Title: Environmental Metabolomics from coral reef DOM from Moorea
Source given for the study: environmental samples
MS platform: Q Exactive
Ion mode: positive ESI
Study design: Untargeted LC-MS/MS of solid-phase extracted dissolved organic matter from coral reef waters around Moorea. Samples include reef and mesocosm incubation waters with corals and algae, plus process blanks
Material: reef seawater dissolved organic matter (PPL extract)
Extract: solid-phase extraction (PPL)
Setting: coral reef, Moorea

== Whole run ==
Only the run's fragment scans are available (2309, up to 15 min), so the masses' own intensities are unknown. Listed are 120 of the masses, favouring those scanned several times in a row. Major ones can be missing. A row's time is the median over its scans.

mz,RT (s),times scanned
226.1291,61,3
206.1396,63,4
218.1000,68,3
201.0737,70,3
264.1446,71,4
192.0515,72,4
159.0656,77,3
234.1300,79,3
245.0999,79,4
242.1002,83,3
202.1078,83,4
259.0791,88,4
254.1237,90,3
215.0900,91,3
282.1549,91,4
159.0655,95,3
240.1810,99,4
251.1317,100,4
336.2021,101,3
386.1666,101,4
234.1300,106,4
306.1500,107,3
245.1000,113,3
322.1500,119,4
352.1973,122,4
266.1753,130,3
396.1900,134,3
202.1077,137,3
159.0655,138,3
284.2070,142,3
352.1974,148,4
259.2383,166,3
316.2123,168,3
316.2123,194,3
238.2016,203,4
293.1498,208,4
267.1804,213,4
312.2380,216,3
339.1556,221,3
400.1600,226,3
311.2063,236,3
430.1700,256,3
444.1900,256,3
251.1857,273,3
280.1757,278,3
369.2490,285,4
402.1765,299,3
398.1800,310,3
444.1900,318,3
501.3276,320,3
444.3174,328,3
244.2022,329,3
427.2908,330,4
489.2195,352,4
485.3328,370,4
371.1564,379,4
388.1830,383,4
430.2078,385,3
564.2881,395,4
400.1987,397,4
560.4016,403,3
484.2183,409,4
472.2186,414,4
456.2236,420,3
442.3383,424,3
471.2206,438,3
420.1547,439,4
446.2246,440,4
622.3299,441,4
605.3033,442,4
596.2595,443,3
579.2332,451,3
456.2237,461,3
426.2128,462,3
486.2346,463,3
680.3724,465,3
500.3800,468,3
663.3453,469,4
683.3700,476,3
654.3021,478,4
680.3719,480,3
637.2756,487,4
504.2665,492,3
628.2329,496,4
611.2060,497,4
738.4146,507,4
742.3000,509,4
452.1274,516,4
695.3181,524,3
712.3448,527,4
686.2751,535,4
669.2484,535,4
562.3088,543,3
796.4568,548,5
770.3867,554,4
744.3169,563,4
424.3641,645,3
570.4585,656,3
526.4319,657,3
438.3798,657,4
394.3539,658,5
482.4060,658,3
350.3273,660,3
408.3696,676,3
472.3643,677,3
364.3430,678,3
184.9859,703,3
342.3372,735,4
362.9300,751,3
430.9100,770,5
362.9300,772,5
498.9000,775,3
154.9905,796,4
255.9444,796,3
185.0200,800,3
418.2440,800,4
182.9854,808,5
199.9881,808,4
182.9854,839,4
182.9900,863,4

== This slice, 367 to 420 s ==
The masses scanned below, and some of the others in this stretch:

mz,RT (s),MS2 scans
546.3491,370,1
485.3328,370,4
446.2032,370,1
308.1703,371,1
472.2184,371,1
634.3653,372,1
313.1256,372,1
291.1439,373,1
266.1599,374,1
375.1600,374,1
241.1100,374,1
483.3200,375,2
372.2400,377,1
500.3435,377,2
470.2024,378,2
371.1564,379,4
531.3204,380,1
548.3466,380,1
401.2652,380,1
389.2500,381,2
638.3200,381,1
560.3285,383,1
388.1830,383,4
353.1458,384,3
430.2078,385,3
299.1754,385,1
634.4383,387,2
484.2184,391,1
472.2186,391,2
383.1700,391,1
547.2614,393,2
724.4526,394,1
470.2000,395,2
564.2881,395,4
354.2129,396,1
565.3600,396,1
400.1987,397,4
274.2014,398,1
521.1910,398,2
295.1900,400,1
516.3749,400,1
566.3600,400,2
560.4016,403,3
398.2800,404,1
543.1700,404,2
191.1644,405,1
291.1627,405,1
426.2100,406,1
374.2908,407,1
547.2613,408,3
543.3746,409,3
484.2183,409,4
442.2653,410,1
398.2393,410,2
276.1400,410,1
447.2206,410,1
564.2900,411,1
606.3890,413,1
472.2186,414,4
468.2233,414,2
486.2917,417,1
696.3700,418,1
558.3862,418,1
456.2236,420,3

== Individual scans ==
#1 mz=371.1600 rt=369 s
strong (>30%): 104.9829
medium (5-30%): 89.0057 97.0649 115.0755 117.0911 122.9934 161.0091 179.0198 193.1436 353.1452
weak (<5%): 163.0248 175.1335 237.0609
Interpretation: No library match. No formula scored well. By mass alone: 117.0911 C6H13O2+, 115.0755 C6H11O2+, 97.0649 C6H9O+.

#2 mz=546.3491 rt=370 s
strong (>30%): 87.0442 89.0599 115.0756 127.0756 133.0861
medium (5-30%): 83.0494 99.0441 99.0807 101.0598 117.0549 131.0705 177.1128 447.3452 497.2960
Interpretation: C24H52NO12+; most likely C24H48O12 as [M+NH4]+. No structure assigned. (p = 0.98).
Peak assignments: 83.0494 C5H7O+; 87.0442 C4H7O2+; 89.0599 C4H9O2+; 99.0441 C5H7O2+; 99.0807 C6H11O+; 101.0598 C5H9O2+; 115.0756 C6H11O2+; 117.0549 C5H9O3+; 127.0756 C7H11O2+; 131.0705 C6H11O3+; 133.0861 C6H13O3+; 177.1128 C8H17O4+; 497.2960 C23H45O11+

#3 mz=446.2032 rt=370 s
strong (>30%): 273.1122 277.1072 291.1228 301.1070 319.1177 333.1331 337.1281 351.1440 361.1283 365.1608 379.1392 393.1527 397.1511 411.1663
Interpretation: Composition C20H32NO10+; not identified further. (p = 0.99).
Peak assignments: 301.1070 C17H17O5+; 319.1177 C17H19O6+; 333.1331 C18H21O6+; 337.1281 C17H21O7+; 351.1440 C18H23O7+; 361.1283 C19H21O7+; 365.1608 C19H25O7+; 379.1392 C19H23O8+; 397.1511 C19H25O9+; 411.1663 C20H27O9+ (H2O + NH3 lost)

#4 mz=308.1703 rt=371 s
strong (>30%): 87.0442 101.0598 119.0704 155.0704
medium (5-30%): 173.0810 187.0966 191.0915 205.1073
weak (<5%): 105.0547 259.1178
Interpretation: Tentatively COC(=O)CC(C)OC(=O)CC(C)OC(=O)CC(C)O (C13H22O7, [M+NH4]+). (p = 0.51). Likely class: Carboxylic acids and derivatives.
Peak assignments: 87.0442 C4H7O2+; 101.0598 C5H9O2+; 105.0547 C4H9O3+; 119.0704 C5H11O3+; 155.0704 C8H11O3+; 173.0810 C8H13O4+; 187.0966 C9H15O4+; 191.0915 C8H15O5+; 205.1073 C9H17O5+
Structure candidates for C13H22O7 [M+NH4]+, most likely first: 51% COC(=O)CC(C)OC(=O)CC(C)OC(=O)CC(C)O; 49% not listed

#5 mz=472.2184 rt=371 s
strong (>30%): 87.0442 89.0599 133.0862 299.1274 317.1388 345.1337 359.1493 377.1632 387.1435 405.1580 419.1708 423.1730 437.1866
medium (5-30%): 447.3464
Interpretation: C22H34NO10+; most likely C22H30O10 as [M+NH4]+. No structure assigned. (p = 0.87).
Peak assignments: 87.0442 C4H7O2+; 89.0599 C4H9O2+; 133.0862 C6H13O3+; 345.1337 C19H21O6+; 359.1493 C20H23O6+; 387.1435 C21H23O7+; 419.1708 C22H27O8+ (2 H2O + NH3 lost)

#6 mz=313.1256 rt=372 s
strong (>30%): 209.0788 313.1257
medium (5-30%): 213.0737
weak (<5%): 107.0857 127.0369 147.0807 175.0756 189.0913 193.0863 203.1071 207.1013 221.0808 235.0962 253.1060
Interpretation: Comes out with scan 4, and together they fit one molecule, C13H22O7, as [M+NH4]+ there and [M+Na]+ here. The ion is then C13H22NaO7+.
Peak assignments: 127.0369 C4H8NaO3+; 175.0756 C11H11O2+; 193.0863 C11H13O3+; 209.0788 C9H14NaO4+; 213.0737 C8H14NaO5+; 221.0808 C12H13O4+; 235.0962 C13H15O4+; 253.1060 C11H18NaO5+ (C2H4O2 lost); 313.1257 C13H22NaO7+ (precursor)
Structure candidates for C13H22O7 [M+Na]+, most likely first: 11% COC(=O)CC(C)OC(=O)CC(C)OC(=O)CC(C)O; 89% not listed

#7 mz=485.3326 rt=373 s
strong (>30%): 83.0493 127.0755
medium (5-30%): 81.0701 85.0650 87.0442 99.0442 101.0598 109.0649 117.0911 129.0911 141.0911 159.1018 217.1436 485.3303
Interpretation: C23H49O10+; most likely C23H48O10 as [M+H]+. No structure assigned. (p = 0.93).
Peak assignments: 81.0701 C6H9+; 83.0493 C5H7O+; 85.0650 C5H9O+; 87.0442 C4H7O2+; 99.0442 C5H7O2+; 101.0598 C5H9O2+; 109.0649 C7H9O+; 117.0911 C6H13O2+; 127.0755 C7H11O2+; 129.0911 C7H13O2+; 141.0911 C8H13O2+; 159.1018 C8H15O3+; 217.1436 C11H21O4+; 485.3303 C23H49O10+ (precursor)

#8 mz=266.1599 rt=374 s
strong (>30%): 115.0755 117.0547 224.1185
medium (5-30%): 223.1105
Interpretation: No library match. No formula scored well. By mass alone: 117.0547 C5H9O3+, 115.0755 C6H11O2+.

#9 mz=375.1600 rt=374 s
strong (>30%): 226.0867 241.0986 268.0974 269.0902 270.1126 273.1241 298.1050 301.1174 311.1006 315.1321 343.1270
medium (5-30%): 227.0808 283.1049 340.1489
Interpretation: Likely metal adduct ion. (p = 0.60)

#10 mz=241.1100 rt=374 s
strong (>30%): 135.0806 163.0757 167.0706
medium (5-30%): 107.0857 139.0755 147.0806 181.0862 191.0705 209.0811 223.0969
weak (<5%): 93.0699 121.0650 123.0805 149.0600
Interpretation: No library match. No formula scored well. By mass alone: 135.0806 C9H11O+, 107.0857 C8H11+.

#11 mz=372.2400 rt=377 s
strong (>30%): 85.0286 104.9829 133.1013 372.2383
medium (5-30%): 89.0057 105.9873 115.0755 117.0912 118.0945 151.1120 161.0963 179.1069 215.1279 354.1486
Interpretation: Ion formula probably C19H34NO6+. This scan alone may not settle the call. (p = 0.87).
Peak assignments: 85.0286 C4H5O2+; 104.9829 C2HO5+; 115.0755 C6H11O2+; 117.0912 C6H13O2+; 133.1013 C10H13+; 151.1120 C10H15O+; 161.0963 C11H13O+; 179.1069 C11H15O2+; 215.1279 C11H19O4+; 372.2383 C19H34NO6+ (precursor)

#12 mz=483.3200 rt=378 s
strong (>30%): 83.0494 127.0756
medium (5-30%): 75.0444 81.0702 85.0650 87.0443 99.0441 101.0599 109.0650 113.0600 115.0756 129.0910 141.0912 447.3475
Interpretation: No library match. Formula candidates: C22H48N2O7P+, score 0.34. By mass alone: 141.0912 C8H13O2+, 129.0910 C7H13O2+, 127.0756 C7H11O2+, 115.0756 C6H11O2+, 113.0600 C6H9O2+, 109.0650 C7H9O+, 101.0599 C5H9O2+, 99.0441 C5H7O2+, 87.0443 C4H7O2+, 85.0650 C5H9O+, 83.0494 C5H7O+, 81.0702 C6H9+, 75.0444 C3H7O2+.

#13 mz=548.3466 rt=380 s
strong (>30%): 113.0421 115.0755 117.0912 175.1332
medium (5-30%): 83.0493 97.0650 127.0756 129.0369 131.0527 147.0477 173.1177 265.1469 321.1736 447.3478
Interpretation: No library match. No formula scored well. By mass alone: 173.1177 C9H17O3+, 127.0756 C7H11O2+, 117.0912 C6H13O2+, 115.0755 C6H11O2+, 97.0650 C6H9O+, 83.0493 C5H7O+.

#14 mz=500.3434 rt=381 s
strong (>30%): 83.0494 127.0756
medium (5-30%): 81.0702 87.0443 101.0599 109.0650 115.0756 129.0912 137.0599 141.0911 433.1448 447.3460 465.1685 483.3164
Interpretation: C23H50NO10+; most likely C23H46O10 as [M+NH4]+. No structure assigned. (p = 0.85).
Peak assignments: 81.0702 C6H9+; 83.0494 C5H7O+; 87.0443 C4H7O2+; 101.0599 C5H9O2+; 109.0650 C7H9O+; 115.0756 C6H11O2+; 127.0756 C7H11O2+; 129.0912 C7H13O2+; 137.0599 C8H9O2+; 141.0911 C8H13O2+; 483.3164 C23H47O10+ (NH3 lost)

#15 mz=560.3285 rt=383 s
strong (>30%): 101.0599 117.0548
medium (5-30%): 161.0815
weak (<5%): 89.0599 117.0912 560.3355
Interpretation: C24H50NO13+; most likely C24H46O13 as [M+NH4]+. No structure assigned. (p = 0.96). Likely class: Carboxylic acids and derivatives.
Peak assignments: 89.0599 C4H9O2+; 101.0599 C5H9O2+; 117.0548 C5H9O3+; 161.0815 C7H13O4+
Structure candidates for C24H46O13 [M+NH4]+, most likely first: 10% CCOC(=O)CCOCCOCCOCCOCCOCCOCCOCCOCCOCC(=O)OC; 4% COC(=O)CCCOCCOCCOCCOCCOCCOCCOCCOCCOCC(=O)OC (in silico); 3% COC(=O)COCCOCCOCCOCCOCCOCCOCCOCCOCCOCC(C)=O (in silico); 83% not listed

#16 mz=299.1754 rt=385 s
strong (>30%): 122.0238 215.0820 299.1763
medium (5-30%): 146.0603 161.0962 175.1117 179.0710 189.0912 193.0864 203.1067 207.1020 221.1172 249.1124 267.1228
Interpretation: Composition C18H23N2O2+; not identified further. This scan alone may not settle the call. (p = 0.90).
Peak assignments: 122.0238 C6H4NO2+; 146.0603 C9H8NO+; 161.0962 C11H13O+; 175.1117 C12H15O+; 189.0912 C12H13O2+; 203.1067 C13H15O2+ (C5H8N2 lost); 215.0820 C12H11N2O2+ (C6H12 lost); 299.1763 C18H23N2O2+ (precursor)

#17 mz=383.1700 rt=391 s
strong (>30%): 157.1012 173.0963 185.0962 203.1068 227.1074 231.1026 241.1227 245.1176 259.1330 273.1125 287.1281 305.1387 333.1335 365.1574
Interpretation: Composition C19H27O8+; not identified further. (p = 1.00).
Peak assignments: 157.1012 C12H13+; 173.0963 C12H13O+; 185.0962 C13H13O+; 203.1068 C13H15O2+; 231.1026 C14H15O3+; 241.1227 C16H17O2+; 245.1176 C15H17O3+; 259.1330 C16H19O3+; 273.1125 C16H17O4+; 287.1281 C17H19O4+; 305.1387 C17H21O5+ (C2H6O3 lost); 333.1335 C18H21O6+

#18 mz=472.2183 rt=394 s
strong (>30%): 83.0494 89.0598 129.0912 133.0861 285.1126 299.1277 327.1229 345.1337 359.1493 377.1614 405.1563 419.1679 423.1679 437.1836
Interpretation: Composition C22H34NO10+; not identified further. (p = 0.99).
Peak assignments: 83.0494 C5H7O+; 89.0598 C4H9O2+; 129.0912 C7H13O2+; 133.0861 C6H13O3+; 327.1229 C19H19O5+; 345.1337 C19H21O6+; 359.1493 C20H23O6+; 377.1614 C20H25O7+; 405.1563 C21H25O8+

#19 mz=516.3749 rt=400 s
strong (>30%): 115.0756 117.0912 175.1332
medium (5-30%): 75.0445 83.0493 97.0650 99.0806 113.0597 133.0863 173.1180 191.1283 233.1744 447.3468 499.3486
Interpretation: C24H54NO10+; most likely C24H50O10 as [M+NH4]+. No structure assigned. (p = 0.93).
Peak assignments: 75.0445 C3H7O2+; 83.0493 C5H7O+; 97.0650 C6H9O+; 99.0806 C6H11O+; 113.0597 C6H9O2+; 115.0756 C6H11O2+; 117.0912 C6H13O2+; 133.0863 C6H13O3+; 173.1180 C9H17O3+; 175.1332 C9H19O3+; 191.1283 C9H19O4+; 233.1744 C12H25O4+; 499.3486 C24H51O10+ (NH3 lost)

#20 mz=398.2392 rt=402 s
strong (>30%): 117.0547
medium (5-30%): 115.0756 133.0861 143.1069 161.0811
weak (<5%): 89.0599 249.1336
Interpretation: C17H36NO9+; most likely C17H32O9 as [M+NH4]+. No structure assigned. (p = 0.94).
Peak assignments: 89.0599 C4H9O2+; 115.0756 C6H11O2+; 117.0547 C5H9O3+; 133.0861 C6H13O3+; 143.1069 C8H15O2+; 161.0811 C7H13O4+
Structure candidates for C17H32O9 [M+NH4]+, most likely first: 44% C=COCCOCCOCCOCCOCCOCCOCC(=O)OC; 5% C=COCCOCCOCCOCCOCCOCCOCCC(=O)O; 3% CCCC(=O)OCCOCCOCCOCCOCCOCC(=O)OC; 48% not listed

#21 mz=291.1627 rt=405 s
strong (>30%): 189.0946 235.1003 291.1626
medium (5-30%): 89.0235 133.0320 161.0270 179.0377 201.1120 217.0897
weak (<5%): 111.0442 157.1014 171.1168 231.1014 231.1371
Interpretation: C14H27O4S+; most likely C14H26O4S as [M+H]+. No structure assigned. (p = 0.82).
Peak assignments: 89.0235 C3H5O3+; 111.0442 C6H7O2+; 133.0320 C5H9O2S+; 157.1014 C12H13+; 161.0270 C6H9O3S+; 171.1168 C13H15+; 179.0377 C6H11O4S+; 189.0946 C9H17O2S+; 201.1120 C10H17O4+ (C4H10S lost); 217.0897 C10H17O3S+ (C4H10O lost); 235.1003 C10H19O4S+ (C4H8 lost); 291.1626 C14H27O4S+ (precursor)

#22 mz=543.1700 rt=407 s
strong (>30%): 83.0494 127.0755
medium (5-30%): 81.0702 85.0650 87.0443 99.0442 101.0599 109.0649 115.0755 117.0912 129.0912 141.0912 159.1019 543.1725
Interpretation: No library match. Formula candidates: C24H31O14+, score 0.35. By mass alone: 159.1019 C8H15O3+, 141.0912 C8H13O2+, 129.0912 C7H13O2+, 127.0755 C7H11O2+, 117.0912 C6H13O2+, 115.0755 C6H11O2+, 109.0649 C7H9O+, 101.0599 C5H9O2+, 99.0442 C5H7O2+, 87.0443 C4H7O2+, 85.0650 C5H9O+, 83.0494 C5H7O+, 81.0702 C6H9+.

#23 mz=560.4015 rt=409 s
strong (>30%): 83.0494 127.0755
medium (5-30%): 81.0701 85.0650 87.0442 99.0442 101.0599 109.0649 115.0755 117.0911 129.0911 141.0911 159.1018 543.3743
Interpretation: C26H58NO11+; most likely C26H54O11 as [M+NH4]+. No structure assigned. (p = 0.96).
Peak assignments: 81.0701 C6H9+; 83.0494 C5H7O+; 85.0650 C5H9O+; 87.0442 C4H7O2+; 99.0442 C5H7O2+; 101.0599 C5H9O2+; 109.0649 C7H9O+; 115.0755 C6H11O2+; 117.0911 C6H13O2+; 127.0755 C7H11O2+; 129.0911 C7H13O2+; 141.0911 C8H13O2+; 159.1018 C8H15O3+; 543.3743 C26H55O11+ (NH3 lost)

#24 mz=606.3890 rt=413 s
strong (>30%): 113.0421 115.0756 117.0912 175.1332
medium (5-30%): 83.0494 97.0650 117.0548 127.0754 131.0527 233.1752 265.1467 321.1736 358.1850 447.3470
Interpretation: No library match. No formula scored well. By mass alone: 127.0754 C7H11O2+, 117.0912 C6H13O2+, 117.0548 C5H9O3+, 115.0756 C6H11O2+, 97.0650 C6H9O+, 83.0494 C5H7O+.

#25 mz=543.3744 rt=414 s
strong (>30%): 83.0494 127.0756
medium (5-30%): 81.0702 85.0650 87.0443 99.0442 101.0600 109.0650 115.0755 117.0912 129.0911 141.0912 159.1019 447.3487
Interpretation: C26H55O11+; most likely C26H54O11 as [M+H]+. No structure assigned. (p = 0.76).
Peak assignments: 81.0702 C6H9+; 83.0494 C5H7O+; 85.0650 C5H9O+; 87.0443 C4H7O2+; 99.0442 C5H7O2+; 101.0600 C5H9O2+; 109.0650 C7H9O+; 115.0755 C6H11O2+; 117.0912 C6H13O2+; 127.0756 C7H11O2+; 129.0911 C7H13O2+; 141.0912 C8H13O2+; 159.1019 C8H15O3+

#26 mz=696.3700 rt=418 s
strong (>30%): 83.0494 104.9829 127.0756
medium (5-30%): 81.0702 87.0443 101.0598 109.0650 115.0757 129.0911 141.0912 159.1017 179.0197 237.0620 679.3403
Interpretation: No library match. No formula scored well. By mass alone: 159.1017 C8H15O3+, 141.0912 C8H13O2+, 129.0911 C7H13O2+, 127.0756 C7H11O2+, 115.0757 C6H11O2+, 109.0650 C7H9O+, 101.0598 C5H9O2+, 87.0443 C4H7O2+, 83.0494 C5H7O+, 81.0702 C6H9+.

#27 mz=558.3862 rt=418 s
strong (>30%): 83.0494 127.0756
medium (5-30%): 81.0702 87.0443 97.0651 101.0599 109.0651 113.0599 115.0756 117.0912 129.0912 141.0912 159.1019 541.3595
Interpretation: C26H56NO11+; most likely C26H52O11 as [M+NH4]+. No structure assigned. (p = 0.95).
Peak assignments: 81.0702 C6H9+; 83.0494 C5H7O+; 87.0443 C4H7O2+; 97.0651 C6H9O+; 101.0599 C5H9O2+; 109.0651 C7H9O+; 113.0599 C6H9O2+; 115.0756 C6H11O2+; 117.0912 C6H13O2+; 127.0756 C7H11O2+; 129.0912 C7H13O2+; 141.0912 C8H13O2+; 159.1019 C8H15O3+; 541.3595 C26H53O11+ (NH3 lost)

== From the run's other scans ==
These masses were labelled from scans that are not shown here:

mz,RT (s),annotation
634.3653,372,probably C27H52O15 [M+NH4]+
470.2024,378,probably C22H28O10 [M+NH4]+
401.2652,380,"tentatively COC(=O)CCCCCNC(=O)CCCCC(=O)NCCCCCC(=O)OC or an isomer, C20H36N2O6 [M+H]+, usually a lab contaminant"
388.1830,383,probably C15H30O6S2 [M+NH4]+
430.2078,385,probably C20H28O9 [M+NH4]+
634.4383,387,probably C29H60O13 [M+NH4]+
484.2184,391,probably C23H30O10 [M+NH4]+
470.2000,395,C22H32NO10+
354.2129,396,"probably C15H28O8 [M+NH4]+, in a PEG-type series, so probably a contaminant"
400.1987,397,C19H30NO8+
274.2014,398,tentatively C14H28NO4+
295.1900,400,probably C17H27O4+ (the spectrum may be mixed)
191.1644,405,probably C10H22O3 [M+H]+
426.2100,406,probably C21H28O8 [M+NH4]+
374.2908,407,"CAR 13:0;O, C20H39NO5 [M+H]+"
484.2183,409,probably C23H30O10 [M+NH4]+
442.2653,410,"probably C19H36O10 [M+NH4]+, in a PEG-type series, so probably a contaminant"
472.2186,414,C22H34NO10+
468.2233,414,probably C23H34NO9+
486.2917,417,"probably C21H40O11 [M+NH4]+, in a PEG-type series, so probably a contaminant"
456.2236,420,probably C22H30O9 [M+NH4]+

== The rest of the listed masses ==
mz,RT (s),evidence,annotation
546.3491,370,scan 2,"probably C24H48O12 [M+NH4]+, in a PEG-type series, so probably a contaminant"
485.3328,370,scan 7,probably C23H48O10 [M+H]+
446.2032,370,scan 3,C20H32NO10+
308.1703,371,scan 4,"tentatively COC(=O)CC(C)OC(=O)CC(C)OC(=O)CC(C)O, C13H22O7 [M+NH4]+"
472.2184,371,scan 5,probably C22H30O10 [M+NH4]+
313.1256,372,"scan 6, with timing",probably [M+Na]+ of the molecule that gives 308.1703 (tentatively COC(=O)CC(C)OC(=O)CC(C)OC(=O)CC(C)O)
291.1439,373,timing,probably [M+H]+ of the molecule that gives 308.1703 (tentatively COC(=O)CC(C)OC(=O)CC(C)OC(=O)CC(C)O)
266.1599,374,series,"probably a PEG-type polymer or detergent, one of a series 44.026 Da apart in neutral mass"
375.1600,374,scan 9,probably a metal adduct ion
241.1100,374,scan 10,unassigned
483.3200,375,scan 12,unassigned
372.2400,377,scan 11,tentatively C19H34NO6+
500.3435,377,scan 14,probably C23H46O10 [M+NH4]+
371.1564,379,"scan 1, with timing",probably [M+H]+ of the molecule that gives 388.1830 (C15H30O6S2)
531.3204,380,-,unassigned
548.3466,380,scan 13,unassigned
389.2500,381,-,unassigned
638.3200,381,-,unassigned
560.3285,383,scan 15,"probably C24H46O13 [M+NH4]+, in a PEG-type series, so probably a contaminant"
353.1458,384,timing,probably [M+H-H2O]+ of the molecule that gives 388.1830 (C15H30O6S2)
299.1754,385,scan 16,probably C18H23N2O2+
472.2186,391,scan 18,C22H34NO10+
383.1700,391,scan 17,C19H27O8+
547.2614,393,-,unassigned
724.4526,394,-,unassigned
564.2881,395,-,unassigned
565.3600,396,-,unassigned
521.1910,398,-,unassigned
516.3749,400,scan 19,probably C24H50O10 [M+NH4]+
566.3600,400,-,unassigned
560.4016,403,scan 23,probably C26H54O11 [M+NH4]+
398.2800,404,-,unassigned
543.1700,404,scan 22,unassigned
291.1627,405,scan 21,probably C14H26O4S [M+H]+
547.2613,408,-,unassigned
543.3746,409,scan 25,probably C26H54O11 [M+H]+
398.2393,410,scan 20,"probably C17H32O9 [M+NH4]+, in a PEG-type series, so probably a contaminant"
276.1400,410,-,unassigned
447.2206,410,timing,"probably [M+Na]+ of the molecule that gives 442.2653 (C19H36O10), in a PEG-type series, so probably a contaminant"
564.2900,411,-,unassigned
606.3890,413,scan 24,unassigned
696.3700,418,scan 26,unassigned
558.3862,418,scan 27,probably C26H52O11 [M+NH4]+

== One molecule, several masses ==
- At 371 s, 3 masses probably come from one molecule, tentatively COC(=O)CC(C)OC(=O)CC(C)OC(=O)CC(C)O (C13H22O7): 308.1703 [M+NH4]+, 291.1439 [M+H]+ and 313.1256 [M+Na]+.
- At 383 s, 3 masses probably come from one molecule, C15H30O6S2: 388.1830 [M+NH4]+, 371.1564 [M+H]+ and 353.1458 [M+H-H2O]+.
- At 410 s, 2 masses probably come from one molecule, C19H36O10, in a PEG-type series, so probably a contaminant: 442.2653 [M+NH4]+ and 447.2206 [M+Na]+.